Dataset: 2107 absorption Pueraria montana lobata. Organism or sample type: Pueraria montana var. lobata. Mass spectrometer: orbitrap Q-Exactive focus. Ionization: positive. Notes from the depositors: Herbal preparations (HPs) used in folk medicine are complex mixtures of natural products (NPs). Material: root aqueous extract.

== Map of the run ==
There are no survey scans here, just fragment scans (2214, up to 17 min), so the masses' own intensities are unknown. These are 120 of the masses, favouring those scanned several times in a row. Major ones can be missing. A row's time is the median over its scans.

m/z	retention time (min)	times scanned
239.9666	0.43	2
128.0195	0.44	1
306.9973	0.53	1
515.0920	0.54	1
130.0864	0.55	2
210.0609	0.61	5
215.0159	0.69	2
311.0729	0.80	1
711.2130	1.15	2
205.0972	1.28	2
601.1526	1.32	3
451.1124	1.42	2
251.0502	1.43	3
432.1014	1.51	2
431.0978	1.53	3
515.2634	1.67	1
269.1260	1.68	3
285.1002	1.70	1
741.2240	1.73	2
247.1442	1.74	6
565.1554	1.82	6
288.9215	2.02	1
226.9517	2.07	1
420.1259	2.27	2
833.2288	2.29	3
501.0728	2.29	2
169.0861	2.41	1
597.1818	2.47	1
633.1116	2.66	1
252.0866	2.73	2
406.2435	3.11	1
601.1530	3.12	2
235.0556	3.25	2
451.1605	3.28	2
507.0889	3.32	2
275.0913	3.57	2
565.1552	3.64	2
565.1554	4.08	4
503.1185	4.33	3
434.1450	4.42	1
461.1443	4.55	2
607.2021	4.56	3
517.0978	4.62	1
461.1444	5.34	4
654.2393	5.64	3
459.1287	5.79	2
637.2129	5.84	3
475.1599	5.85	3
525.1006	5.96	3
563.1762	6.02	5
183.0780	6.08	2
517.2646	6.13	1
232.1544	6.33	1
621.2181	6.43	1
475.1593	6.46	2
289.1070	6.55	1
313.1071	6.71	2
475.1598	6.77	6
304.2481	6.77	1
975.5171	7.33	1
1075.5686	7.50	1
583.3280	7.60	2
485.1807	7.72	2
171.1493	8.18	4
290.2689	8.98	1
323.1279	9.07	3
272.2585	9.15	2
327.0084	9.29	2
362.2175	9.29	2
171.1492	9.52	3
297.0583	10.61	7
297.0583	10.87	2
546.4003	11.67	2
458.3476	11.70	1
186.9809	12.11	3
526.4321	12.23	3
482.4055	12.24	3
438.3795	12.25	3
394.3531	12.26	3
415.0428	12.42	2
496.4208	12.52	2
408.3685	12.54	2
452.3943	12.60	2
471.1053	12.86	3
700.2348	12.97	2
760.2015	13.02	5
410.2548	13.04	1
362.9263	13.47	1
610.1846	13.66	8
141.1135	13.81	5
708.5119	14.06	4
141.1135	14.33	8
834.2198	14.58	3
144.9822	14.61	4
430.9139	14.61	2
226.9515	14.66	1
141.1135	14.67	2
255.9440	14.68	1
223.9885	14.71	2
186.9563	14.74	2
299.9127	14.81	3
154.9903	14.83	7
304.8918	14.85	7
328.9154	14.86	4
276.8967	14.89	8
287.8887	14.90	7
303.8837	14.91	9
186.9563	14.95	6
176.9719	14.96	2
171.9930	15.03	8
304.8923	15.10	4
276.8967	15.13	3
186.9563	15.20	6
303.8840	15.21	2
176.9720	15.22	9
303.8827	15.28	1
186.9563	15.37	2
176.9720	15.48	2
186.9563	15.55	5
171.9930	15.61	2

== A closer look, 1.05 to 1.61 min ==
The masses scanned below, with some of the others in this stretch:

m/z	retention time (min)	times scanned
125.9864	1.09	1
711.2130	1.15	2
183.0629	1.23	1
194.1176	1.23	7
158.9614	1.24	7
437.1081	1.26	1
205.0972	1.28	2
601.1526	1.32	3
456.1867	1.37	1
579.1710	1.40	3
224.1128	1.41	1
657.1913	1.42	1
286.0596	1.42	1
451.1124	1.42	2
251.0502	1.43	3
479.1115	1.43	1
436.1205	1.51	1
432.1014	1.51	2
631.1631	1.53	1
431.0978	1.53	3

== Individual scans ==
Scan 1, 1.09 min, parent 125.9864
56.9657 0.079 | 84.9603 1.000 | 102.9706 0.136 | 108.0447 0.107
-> Likely calcium adduct ion: CaC3H4NO2+.

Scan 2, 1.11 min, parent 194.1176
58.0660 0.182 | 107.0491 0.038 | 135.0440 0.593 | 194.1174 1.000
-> Tentatively (4-carboxyphenyl)methyl-trimethylazanium, C[N+](C)(C)Cc1ccc(C(=O)O)cc1 (C11H16NO2, [M]+).
Peak formulas, by exact mass: m/z 58.0660 C3H8N+; m/z 107.0491 C7H7O+; m/z 135.0440 C8H7O2+; m/z 194.1174 precursor
Chance of each structure for C11H16NO2 [M]+: (4-carboxyphenyl)methyl-trimethylazanium, C[N+](C)(C)Cc1ccc(C(=O)O)cc1 58%; (3-carboxyphenyl)methyl-trimethylazanium, C[N+](C)(C)Cc1cccc(C(=O)O)c1 6%; not listed 36%

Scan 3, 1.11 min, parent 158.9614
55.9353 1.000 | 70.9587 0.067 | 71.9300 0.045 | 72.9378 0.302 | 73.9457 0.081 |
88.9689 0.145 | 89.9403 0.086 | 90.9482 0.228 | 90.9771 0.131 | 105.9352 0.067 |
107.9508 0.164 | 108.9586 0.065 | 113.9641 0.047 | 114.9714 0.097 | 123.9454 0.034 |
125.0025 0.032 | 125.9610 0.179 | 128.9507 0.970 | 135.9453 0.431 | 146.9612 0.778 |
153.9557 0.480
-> Likely salt cluster ion.

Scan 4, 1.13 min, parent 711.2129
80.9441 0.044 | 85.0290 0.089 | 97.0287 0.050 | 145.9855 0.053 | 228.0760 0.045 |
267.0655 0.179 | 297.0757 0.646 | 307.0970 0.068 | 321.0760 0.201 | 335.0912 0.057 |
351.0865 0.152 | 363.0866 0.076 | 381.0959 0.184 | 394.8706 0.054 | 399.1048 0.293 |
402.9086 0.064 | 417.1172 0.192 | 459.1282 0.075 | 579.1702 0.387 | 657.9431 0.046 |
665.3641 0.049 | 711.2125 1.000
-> C32H39O18+; most likely C32H38O18 as [M+H]+. No structure assigned.
Peak formulas, by exact mass: m/z 85.0290 C4H5O2+; m/z 97.0287 C5H5O2+; m/z 267.0655 C16H11O4+; m/z 297.0757 C17H13O5+; m/z 307.0970 C19H15O4+; m/z 321.0760 C19H13O5+; m/z 335.0912 C20H15O5+; m/z 351.0865 C20H15O6+; m/z 363.0866 C21H15O6+; m/z 381.0959 C21H17O7+; m/z 417.1172 C21H21O9+; m/z 459.1282 C23H23O10+; m/z 579.1702 C27H31O14+; m/z 711.2125 precursor
Chance of each structure for C32H38O18 [M+H]+: O=c1c(-c2ccc(OC3OC(CO)C(O)C(O)C3O)cc2)coc2c(C3OC(COC4OCC(O)(CO)C4O)C(O)C(O)C3O)c(O)ccc12 48%; O=c1c(-c2ccc(O)cc2)coc2c(C3OC(CO)C(O)C(O)C3O)c(OC3OCC(OC4OC(CO)C(O)C(O)C4O)C(O)C3O)ccc12 3%; not listed 49%

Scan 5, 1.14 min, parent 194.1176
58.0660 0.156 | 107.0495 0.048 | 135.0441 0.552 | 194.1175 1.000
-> Tentatively (4-carboxyphenyl)methyl-trimethylazanium, C[N+](C)(C)Cc1ccc(C(=O)O)cc1 (C11H16NO2, [M]+).
Peak formulas, by exact mass: m/z 58.0660 C3H8N+; m/z 107.0495 C7H7O+; m/z 135.0441 C8H7O2+; m/z 194.1175 precursor
Chance of each structure for C11H16NO2 [M]+: (4-carboxyphenyl)methyl-trimethylazanium, C[N+](C)(C)Cc1ccc(C(=O)O)cc1 58%; (3-carboxyphenyl)methyl-trimethylazanium, C[N+](C)(C)Cc1cccc(C(=O)O)c1 6%; not listed 36%

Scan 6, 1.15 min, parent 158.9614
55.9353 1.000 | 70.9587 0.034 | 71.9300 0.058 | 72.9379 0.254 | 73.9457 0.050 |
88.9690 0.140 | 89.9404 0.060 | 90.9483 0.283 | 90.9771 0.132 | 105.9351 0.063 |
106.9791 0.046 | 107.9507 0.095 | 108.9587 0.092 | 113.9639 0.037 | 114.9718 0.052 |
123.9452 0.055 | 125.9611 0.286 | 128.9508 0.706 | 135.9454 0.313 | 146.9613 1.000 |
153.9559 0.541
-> Likely salt cluster ion.

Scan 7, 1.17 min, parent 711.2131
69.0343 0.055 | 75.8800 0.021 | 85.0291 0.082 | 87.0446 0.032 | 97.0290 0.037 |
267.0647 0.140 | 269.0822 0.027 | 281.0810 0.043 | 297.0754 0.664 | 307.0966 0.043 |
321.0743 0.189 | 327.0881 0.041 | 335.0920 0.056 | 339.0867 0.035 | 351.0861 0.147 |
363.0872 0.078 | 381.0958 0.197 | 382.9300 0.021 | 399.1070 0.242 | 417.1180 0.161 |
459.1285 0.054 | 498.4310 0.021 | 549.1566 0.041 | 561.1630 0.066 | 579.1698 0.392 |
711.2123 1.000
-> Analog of Puerarin 6''-O-xyloside (O=c1c(-c2ccc(O)cc2)coc2c(C3OC(COC4OCC(O)C(O)C4O)C(O)C(O)C3O)c(O)ccc12); mass difference +162.0528, +C6H10O5. That gives C32H38O18 ([M+H]+). Reads as a hexose added (glycoside). The formula is firmer than the structure.
Peak formulas, by exact mass: m/z 85.0291 C4H5O2+; m/z 267.0647 C16H11O4+; m/z 281.0810 C17H13O4+; m/z 297.0754 C17H13O5+; m/z 307.0966 C19H15O4+; m/z 335.0920 C20H15O5+; m/z 339.0867 C19H15O6+; m/z 351.0861 C20H15O6+; m/z 363.0872 C21H15O6+; m/z 381.0958 C21H17O7+; m/z 399.1070 C21H19O8+; m/z 417.1180 C21H21O9+; m/z 459.1285 C23H23O10+; m/z 579.1698 C27H31O14+; m/z 711.2123 precursor

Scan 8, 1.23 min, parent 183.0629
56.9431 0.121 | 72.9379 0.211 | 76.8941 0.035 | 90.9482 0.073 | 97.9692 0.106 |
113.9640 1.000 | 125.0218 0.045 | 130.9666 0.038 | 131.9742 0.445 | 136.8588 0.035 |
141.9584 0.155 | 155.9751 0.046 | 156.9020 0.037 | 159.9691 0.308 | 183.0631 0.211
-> Tentative composition C7H12NaO4+. Much of the strong signal is not assigned to this ion.

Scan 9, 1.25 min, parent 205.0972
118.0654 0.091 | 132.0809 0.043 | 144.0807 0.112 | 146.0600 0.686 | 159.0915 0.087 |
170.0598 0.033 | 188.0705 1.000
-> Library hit: Tryptophan; C11H12N2O2; [M+H]+; NC(Cc1c[nH]c2ccccc12)C(=O)O. Could also be O=C(O)CNCc1c[nH]c2ccccc12.
Peak formulas, by exact mass: m/z 118.0654 C8H8N+; m/z 132.0809 C9H10N+; m/z 144.0807 C10H10N+; m/z 146.0600 C9H8NO+; m/z 159.0915 C10H11N2+; m/z 170.0598 C11H8NO+; m/z 188.0705 C11H10NO2+

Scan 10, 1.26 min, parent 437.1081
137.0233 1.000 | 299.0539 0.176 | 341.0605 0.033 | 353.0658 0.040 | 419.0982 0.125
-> Tentative composition C20H21O11+.
Peak formulas, by exact mass: m/z 137.0233 C7H5O3+; m/z 419.0982 C20H19O10+

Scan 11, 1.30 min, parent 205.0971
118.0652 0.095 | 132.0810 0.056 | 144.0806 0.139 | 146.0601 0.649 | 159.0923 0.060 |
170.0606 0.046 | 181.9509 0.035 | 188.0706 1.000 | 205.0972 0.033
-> Tryptophan, C11H12N2O2, [M+H]+, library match (level 2). SMILES NC(Cc1c[nH]c2ccccc12)C(=O)O Could also be O=C(O)CNCc1c[nH]c2ccccc12. (Organoheterocyclic compounds > Indoles and derivatives).
Peak formulas, by exact mass: m/z 118.0652 C8H8N+; m/z 132.0810 C9H10N+; m/z 144.0806 C10H10N+; m/z 146.0601 C9H8NO+; m/z 159.0923 C10H11N2+; m/z 170.0606 C11H8NO+; m/z 188.0706 C11H10NO2+; m/z 205.0972 precursor

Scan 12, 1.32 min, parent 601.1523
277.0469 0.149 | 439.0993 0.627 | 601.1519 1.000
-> Composition C27H30NaO14+; not identified further.
Peak formulas, by exact mass: m/z 277.0469 C15H10NaO4+; m/z 439.0993 C21H20NaO9+; m/z 601.1519 precursor
Chance of each structure for C27H30O14 [M+Na]+: O=c1c(-c2ccc(O)cc2)coc2cc(OC3OC(CO)C(OC4OC(CO)C(O)C(O)C4O)C(O)C3O)ccc12 8%; O=c1c(-c2ccc(OC3OC(CO)C(O)C(O)C3O)cc2)coc2c(C3OC(CO)C(O)C(O)C3O)c(O)ccc12 4%; O=c1c(OC2OC(CO)C(O)C(O)C2O)c(-c2ccccc2)oc2cc(OC3OC(CO)C(O)C(O)C3O)ccc12 3%; not listed 85%

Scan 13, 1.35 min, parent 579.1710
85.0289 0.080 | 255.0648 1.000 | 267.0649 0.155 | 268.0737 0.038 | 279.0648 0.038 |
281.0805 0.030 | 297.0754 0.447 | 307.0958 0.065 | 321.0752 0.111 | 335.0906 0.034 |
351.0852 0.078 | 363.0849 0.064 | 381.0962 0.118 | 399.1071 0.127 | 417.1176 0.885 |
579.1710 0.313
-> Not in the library, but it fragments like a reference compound (O=c1cc(-c2ccc(O)c(O)c2)oc2c(C3OC(CO)C(O)C(O)C3OC3OC(CO)C(O)C(O)C3O)c(O)cc(O)c12) offset by -31.9898 = -O2. Ion C27H31O14+, neutral C27H30O14. Reads as two oxygens fewer. The scaffold is a hypothesis.
Peak formulas, by exact mass: m/z 85.0289 C4H5O2+; m/z 255.0648 C15H11O4+; m/z 267.0649 C16H11O4+; m/z 279.0648 C17H11O4+; m/z 281.0805 C17H13O4+; m/z 297.0754 C17H13O5+; m/z 307.0958 C19H15O4+; m/z 321.0752 C19H13O5+; m/z 335.0906 C20H15O5+; m/z 381.0962 C21H17O7+; m/z 399.1071 C21H19O8+; m/z 417.1176 C21H21O9+; m/z 579.1710 precursor

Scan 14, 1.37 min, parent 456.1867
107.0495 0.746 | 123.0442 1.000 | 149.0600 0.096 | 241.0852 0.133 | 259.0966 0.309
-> C21H30NO10+; most likely C21H26O10 as [M+NH4]+. No structure assigned.
Peak formulas, by exact mass: m/z 107.0495 C7H7O+; m/z 123.0442 C7H7O2+; m/z 149.0600 C9H9O2+; m/z 241.0852 C15H13O3+; m/z 259.0966 C15H15O4+

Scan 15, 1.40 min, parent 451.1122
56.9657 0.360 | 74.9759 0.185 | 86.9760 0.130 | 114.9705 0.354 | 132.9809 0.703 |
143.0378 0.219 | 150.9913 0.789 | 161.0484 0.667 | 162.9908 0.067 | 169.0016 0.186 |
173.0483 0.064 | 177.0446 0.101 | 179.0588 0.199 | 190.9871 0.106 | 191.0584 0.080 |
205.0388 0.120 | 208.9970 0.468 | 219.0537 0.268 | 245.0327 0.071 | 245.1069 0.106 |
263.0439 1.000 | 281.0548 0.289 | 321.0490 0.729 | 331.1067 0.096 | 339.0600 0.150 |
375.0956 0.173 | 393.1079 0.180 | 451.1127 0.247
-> Likely metal adduct ion.

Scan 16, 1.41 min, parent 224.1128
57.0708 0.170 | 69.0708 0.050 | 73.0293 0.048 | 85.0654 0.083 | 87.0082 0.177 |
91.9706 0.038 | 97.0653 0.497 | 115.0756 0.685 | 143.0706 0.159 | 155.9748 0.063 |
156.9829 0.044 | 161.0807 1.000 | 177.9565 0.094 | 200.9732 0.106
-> Tentative composition C8H18NO6+.
Peak formulas, by exact mass: m/z 57.0708 C4H9+; m/z 69.0708 C5H9+; m/z 73.0293 C3H5O2+; m/z 85.0654 C5H9O+; m/z 87.0082 C3H3O3+; m/z 97.0653 C6H9O+; m/z 115.0756 C6H11O2+; m/z 143.0706 C7H11O3+; m/z 161.0807 C7H13O4+

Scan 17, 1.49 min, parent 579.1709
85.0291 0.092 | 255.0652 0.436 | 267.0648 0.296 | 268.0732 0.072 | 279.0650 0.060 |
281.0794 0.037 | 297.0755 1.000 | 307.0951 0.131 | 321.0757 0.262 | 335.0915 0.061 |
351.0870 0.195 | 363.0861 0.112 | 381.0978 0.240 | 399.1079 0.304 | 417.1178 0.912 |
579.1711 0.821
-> C27H31O14+; most likely C27H30O14 as [M+H]+. No structure assigned.
Peak formulas, by exact mass: m/z 85.0291 C4H5O2+; m/z 255.0652 C15H11O4+; m/z 267.0648 C16H11O4+; m/z 279.0650 C17H11O4+; m/z 297.0755 C17H13O5+; m/z 321.0757 C19H13O5+; m/z 335.0915 C20H15O5+; m/z 351.0870 C20H15O6+; m/z 381.0978 C21H17O7+; m/z 399.1079 C21H19O8+; m/z 417.1178 C21H21O9+; m/z 579.1711 precursor

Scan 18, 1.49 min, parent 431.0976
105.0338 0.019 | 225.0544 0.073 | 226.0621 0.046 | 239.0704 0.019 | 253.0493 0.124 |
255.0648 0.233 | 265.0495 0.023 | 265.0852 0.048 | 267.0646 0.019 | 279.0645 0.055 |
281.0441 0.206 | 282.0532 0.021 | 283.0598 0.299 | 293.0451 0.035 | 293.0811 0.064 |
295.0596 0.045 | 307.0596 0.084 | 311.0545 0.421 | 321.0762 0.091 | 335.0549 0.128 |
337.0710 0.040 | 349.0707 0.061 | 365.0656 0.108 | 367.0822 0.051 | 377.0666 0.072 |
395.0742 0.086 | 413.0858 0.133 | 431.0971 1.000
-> Composition C21H19O10+; not identified further.
Peak formulas, by exact mass: m/z 105.0338 C7H5O+; m/z 225.0544 C14H9O3+; m/z 226.0621 C14H10O3+•; m/z 239.0704 C15H11O3+; m/z 253.0493 C15H9O4+; m/z 255.0648 C15H11O4+; m/z 265.0495 C16H9O4+; m/z 265.0852 C17H13O3+; m/z 267.0646 C16H11O4+; m/z 279.0645 C17H11O4+; m/z 281.0441 C16H9O5+; m/z 283.0598 C16H11O5+; m/z 293.0451 C17H9O5+; m/z 293.0811 C18H13O4+; m/z 295.0596 C17H11O5+; m/z 307.0596 C18H11O5+; m/z 311.0545 C17H11O6+; m/z 321.0762 C19H13O5+; m/z 335.0549 C19H11O6+; m/z 337.0710 C19H13O6+; m/z 349.0707 C20H13O6+; m/z 365.0656 C20H13O7+; m/z 367.0822 C20H15O7+; m/z 377.0666 C21H13O7+; m/z 413.0858 C21H17O9+; m/z 431.0971 precursor

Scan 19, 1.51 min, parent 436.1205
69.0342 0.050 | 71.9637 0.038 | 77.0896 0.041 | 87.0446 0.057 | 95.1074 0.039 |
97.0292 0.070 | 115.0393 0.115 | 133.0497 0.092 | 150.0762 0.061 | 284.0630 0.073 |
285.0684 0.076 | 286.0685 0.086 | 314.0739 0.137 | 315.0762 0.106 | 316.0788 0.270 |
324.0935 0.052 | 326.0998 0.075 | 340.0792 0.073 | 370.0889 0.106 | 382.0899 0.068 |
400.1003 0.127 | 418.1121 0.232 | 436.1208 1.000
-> Precursor loses 2 H2O to 400.1003, 3 H2O to 382.0899.

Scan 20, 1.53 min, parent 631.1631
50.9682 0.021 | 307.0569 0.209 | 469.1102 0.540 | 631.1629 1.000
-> C28H32NaO15+; most likely C28H32O15 as [M+Na]+. No structure assigned.
Peak formulas, by exact mass: m/z 307.0569 C16H12NaO5+; m/z 469.1102 C22H22NaO10+; m/z 631.1629 precursor

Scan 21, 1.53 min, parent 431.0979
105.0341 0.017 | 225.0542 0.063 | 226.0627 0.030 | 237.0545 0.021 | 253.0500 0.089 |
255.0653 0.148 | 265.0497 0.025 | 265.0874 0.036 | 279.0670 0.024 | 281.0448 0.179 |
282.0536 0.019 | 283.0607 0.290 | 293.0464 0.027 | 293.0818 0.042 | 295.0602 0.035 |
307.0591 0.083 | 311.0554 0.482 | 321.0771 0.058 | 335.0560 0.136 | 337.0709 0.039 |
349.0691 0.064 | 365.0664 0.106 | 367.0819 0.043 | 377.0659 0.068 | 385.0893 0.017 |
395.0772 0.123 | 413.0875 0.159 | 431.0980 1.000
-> C21H19O10+; most likely C21H18O10 as [M+H]+. No structure assigned.
Peak formulas, by exact mass: m/z 225.0542 C14H9O3+; m/z 237.0545 C15H9O3+; m/z 253.0500 C15H9O4+; m/z 255.0653 C15H11O4+; m/z 265.0497 C16H9O4+; m/z 281.0448 C16H9O5+; m/z 283.0607 C16H11O5+; m/z 293.0818 C18H13O4+; m/z 295.0602 C17H11O5+; m/z 311.0554 C17H11O6+; m/z 335.0560 C19H11O6+; m/z 337.0709 C19H13O6+; m/z 365.0664 C20H13O7+; m/z 367.0819 C20H15O7+; m/z 377.0659 C21H13O7+; m/z 395.0772 C21H15O8+; m/z 413.0875 C21H17O9+; m/z 431.0980 precursor

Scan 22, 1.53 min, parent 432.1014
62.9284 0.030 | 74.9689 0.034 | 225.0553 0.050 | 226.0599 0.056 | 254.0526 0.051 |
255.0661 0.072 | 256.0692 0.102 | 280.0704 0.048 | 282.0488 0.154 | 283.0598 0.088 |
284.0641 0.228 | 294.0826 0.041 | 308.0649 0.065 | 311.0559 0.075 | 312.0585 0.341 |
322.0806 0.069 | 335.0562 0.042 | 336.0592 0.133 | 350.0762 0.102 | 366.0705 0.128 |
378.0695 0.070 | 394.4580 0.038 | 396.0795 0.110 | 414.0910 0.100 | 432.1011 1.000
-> Tentative composition C21H19O10+. What was isolated is the M+1 isotope of that ion.

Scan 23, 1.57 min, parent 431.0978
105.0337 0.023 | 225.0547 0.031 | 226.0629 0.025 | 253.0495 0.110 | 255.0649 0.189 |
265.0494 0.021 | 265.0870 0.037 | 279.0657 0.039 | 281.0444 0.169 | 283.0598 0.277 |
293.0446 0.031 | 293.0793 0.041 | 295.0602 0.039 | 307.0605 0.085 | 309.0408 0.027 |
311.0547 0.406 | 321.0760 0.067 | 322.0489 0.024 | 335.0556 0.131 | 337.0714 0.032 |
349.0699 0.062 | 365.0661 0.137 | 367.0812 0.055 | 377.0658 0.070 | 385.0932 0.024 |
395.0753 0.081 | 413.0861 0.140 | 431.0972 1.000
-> C21H19O10+; most likely C21H18O10 as [M+H]+. No structure assigned.
Peak formulas, by exact mass: m/z 105.0337 C7H5O+; m/z 225.0547 C14H9O3+; m/z 253.0495 C15H9O4+; m/z 255.0649 C15H11O4+; m/z 265.0494 C16H9O4+; m/z 279.0657 C17H11O4+; m/z 281.0444 C16H9O5+; m/z 283.0598 C16H11O5+; m/z 293.0446 C17H9O5+; m/z 295.0602 C17H11O5+; m/z 307.0605 C18H11O5+; m/z 311.0547 C17H11O6+; m/z 321.0760 C19H13O5+; m/z 335.0556 C19H11O6+; m/z 337.0714 C19H13O6+; m/z 349.0699 C20H13O6+; m/z 365.0661 C20H13O7+; m/z 367.0812 C20H15O7+; m/z 377.0658 C21H13O7+; m/z 395.0753 C21H15O8+; m/z 413.0861 C21H17O9+; m/z 431.0972 precursor

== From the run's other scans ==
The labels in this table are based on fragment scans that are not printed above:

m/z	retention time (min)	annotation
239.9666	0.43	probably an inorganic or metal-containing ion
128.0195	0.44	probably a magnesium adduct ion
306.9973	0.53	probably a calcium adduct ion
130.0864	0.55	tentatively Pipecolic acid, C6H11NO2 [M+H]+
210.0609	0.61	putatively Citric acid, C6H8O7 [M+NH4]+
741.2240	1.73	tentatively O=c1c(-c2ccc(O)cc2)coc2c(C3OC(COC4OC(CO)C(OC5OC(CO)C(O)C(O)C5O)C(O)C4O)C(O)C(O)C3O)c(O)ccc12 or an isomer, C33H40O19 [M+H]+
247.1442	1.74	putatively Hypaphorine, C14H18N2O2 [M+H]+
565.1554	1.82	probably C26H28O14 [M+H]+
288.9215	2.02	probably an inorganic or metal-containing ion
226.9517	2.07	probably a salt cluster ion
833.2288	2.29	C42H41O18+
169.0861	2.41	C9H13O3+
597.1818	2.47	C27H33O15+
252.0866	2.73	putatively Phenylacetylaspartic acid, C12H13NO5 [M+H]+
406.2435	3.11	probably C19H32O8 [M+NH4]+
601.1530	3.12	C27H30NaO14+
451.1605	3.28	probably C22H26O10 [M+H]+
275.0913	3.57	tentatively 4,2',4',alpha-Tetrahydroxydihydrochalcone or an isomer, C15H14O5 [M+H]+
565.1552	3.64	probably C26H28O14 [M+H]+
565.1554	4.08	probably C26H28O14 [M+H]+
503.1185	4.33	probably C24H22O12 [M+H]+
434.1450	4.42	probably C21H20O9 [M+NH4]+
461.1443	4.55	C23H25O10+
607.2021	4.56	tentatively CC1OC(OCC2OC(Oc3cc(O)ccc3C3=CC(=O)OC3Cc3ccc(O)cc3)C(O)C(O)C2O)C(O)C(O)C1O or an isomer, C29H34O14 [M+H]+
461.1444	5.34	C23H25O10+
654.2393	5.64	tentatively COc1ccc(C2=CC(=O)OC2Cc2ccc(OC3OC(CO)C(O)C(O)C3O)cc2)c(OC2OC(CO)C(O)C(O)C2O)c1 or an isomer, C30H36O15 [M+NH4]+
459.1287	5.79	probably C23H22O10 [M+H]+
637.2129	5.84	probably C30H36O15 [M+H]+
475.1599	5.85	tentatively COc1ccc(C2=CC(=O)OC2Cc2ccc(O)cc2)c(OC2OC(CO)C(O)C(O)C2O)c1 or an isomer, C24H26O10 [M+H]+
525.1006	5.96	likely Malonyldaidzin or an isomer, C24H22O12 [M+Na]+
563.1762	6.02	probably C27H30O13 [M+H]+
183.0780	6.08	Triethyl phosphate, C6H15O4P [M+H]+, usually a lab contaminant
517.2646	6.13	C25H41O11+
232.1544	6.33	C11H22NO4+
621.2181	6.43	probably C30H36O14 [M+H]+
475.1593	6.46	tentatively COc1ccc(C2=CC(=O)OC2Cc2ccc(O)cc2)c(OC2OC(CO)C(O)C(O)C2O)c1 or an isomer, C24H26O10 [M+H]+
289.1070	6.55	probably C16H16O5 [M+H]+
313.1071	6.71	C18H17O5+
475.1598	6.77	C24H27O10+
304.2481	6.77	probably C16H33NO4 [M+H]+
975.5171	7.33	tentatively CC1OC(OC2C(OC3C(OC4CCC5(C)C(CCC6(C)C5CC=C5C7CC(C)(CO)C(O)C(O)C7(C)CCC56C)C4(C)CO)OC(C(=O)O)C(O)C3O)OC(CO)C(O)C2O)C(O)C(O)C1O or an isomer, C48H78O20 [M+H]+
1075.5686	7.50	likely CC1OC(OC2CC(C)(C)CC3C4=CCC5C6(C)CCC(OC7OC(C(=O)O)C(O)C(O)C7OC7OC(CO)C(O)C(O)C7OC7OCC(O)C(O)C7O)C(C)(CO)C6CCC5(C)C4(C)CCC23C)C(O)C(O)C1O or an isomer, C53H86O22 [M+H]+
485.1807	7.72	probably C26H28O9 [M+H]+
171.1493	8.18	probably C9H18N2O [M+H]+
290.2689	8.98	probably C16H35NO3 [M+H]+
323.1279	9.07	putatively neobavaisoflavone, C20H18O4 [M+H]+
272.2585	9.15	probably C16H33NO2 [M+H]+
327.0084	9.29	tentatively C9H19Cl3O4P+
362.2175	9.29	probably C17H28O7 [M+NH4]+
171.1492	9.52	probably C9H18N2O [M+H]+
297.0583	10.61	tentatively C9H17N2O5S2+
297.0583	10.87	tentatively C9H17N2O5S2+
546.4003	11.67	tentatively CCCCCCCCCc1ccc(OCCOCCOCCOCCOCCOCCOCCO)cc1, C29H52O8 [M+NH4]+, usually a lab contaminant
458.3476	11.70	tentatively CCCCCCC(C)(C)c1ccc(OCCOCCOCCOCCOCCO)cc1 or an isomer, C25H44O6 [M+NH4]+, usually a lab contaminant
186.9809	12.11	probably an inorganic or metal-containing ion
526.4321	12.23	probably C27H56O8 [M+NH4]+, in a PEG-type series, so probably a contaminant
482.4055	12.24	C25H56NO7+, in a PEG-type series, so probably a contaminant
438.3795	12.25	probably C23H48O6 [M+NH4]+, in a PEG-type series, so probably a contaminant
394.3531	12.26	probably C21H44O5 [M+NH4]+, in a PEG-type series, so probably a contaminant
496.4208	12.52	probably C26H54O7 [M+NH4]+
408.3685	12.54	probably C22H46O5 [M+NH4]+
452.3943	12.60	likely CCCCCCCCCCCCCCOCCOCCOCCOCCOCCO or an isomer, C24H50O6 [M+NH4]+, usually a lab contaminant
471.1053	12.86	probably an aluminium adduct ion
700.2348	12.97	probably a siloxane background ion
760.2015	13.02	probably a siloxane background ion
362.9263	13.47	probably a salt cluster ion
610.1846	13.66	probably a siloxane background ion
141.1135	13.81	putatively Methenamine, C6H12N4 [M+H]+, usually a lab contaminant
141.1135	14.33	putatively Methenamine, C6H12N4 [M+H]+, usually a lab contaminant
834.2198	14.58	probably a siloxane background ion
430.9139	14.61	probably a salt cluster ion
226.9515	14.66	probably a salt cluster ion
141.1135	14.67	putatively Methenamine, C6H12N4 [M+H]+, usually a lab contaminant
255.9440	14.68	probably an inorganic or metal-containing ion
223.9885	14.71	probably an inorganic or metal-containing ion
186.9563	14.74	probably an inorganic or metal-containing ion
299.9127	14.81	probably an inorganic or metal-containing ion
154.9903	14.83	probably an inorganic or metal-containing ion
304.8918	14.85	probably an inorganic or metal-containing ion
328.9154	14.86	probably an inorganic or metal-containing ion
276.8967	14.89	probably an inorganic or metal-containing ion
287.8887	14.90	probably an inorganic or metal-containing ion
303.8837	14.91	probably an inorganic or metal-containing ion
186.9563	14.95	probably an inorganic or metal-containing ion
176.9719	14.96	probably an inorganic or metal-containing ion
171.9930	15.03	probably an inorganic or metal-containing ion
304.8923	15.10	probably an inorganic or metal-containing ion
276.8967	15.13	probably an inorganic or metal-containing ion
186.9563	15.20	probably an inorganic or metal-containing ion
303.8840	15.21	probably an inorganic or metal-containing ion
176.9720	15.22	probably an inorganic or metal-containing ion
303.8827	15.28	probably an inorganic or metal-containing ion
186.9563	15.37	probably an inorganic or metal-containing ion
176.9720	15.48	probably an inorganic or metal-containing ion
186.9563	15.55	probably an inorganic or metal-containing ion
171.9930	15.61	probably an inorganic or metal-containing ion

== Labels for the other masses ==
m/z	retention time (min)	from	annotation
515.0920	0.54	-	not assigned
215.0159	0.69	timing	probably [M+Na]+ of the molecule that gives 210.0609 (putatively Citric acid)
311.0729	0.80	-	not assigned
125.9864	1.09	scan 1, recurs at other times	probably a calcium adduct ion (perhaps background, or a peak's tail)
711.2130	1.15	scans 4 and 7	probably C32H38O18 [M+H]+
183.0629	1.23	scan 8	tentatively C7H12NaO4+ (the spectrum may be mixed)
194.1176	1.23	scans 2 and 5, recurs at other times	tentatively (4-carboxyphenyl)methyl-trimethylazanium, C11H16NO2 [M]+, usually a lab contaminant (perhaps background, or a peak's tail)
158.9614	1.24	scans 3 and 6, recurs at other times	probably a salt cluster ion (perhaps background, or a peak's tail)
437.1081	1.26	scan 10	tentatively C20H21O11+
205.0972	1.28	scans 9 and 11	putatively Tryptophan or an isomer, C11H12N2O2 [M+H]+
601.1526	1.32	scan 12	C27H30NaO14+
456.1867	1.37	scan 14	probably C21H26O10 [M+NH4]+
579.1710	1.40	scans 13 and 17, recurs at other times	probably C27H30O14 [M+H]+ (perhaps background, or a peak's tail)
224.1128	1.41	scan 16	tentatively C8H18NO6+
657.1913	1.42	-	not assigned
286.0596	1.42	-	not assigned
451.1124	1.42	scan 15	probably a metal adduct ion
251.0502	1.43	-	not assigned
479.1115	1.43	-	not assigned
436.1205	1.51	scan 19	not assigned
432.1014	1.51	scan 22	perhaps an isotope peak of C21H19O10+
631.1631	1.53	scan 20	probably C28H32O15 [M+Na]+
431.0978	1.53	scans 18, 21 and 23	probably C21H18O10 [M+H]+
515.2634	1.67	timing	probably [2M+Na]+ of the molecule that gives 247.1442 (putatively Hypaphorine)
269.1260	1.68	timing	probably [M+Na]+ of the molecule that gives 247.1442 (putatively Hypaphorine)
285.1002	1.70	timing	probably [M+K]+ of the molecule that gives 247.1442 (putatively Hypaphorine)
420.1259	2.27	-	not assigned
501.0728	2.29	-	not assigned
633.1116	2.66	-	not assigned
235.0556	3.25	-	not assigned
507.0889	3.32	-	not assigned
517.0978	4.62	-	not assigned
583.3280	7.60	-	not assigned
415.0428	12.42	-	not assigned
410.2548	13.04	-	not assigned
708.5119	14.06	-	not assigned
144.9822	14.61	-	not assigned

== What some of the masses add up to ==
- At 0.61 min, 2 masses probably come from one molecule, putatively Citric acid (C6H8O7): 210.0609 [M+NH4]+ and 215.0159 [M+Na]+.
- At 1.74 min, 4 masses probably come from one molecule, putatively Hypaphorine (C14H18N2O2): 247.1442 [M+H]+, 269.1260 [M+Na]+, 285.1002 [M+K]+ and 515.2634 [2M+Na]+.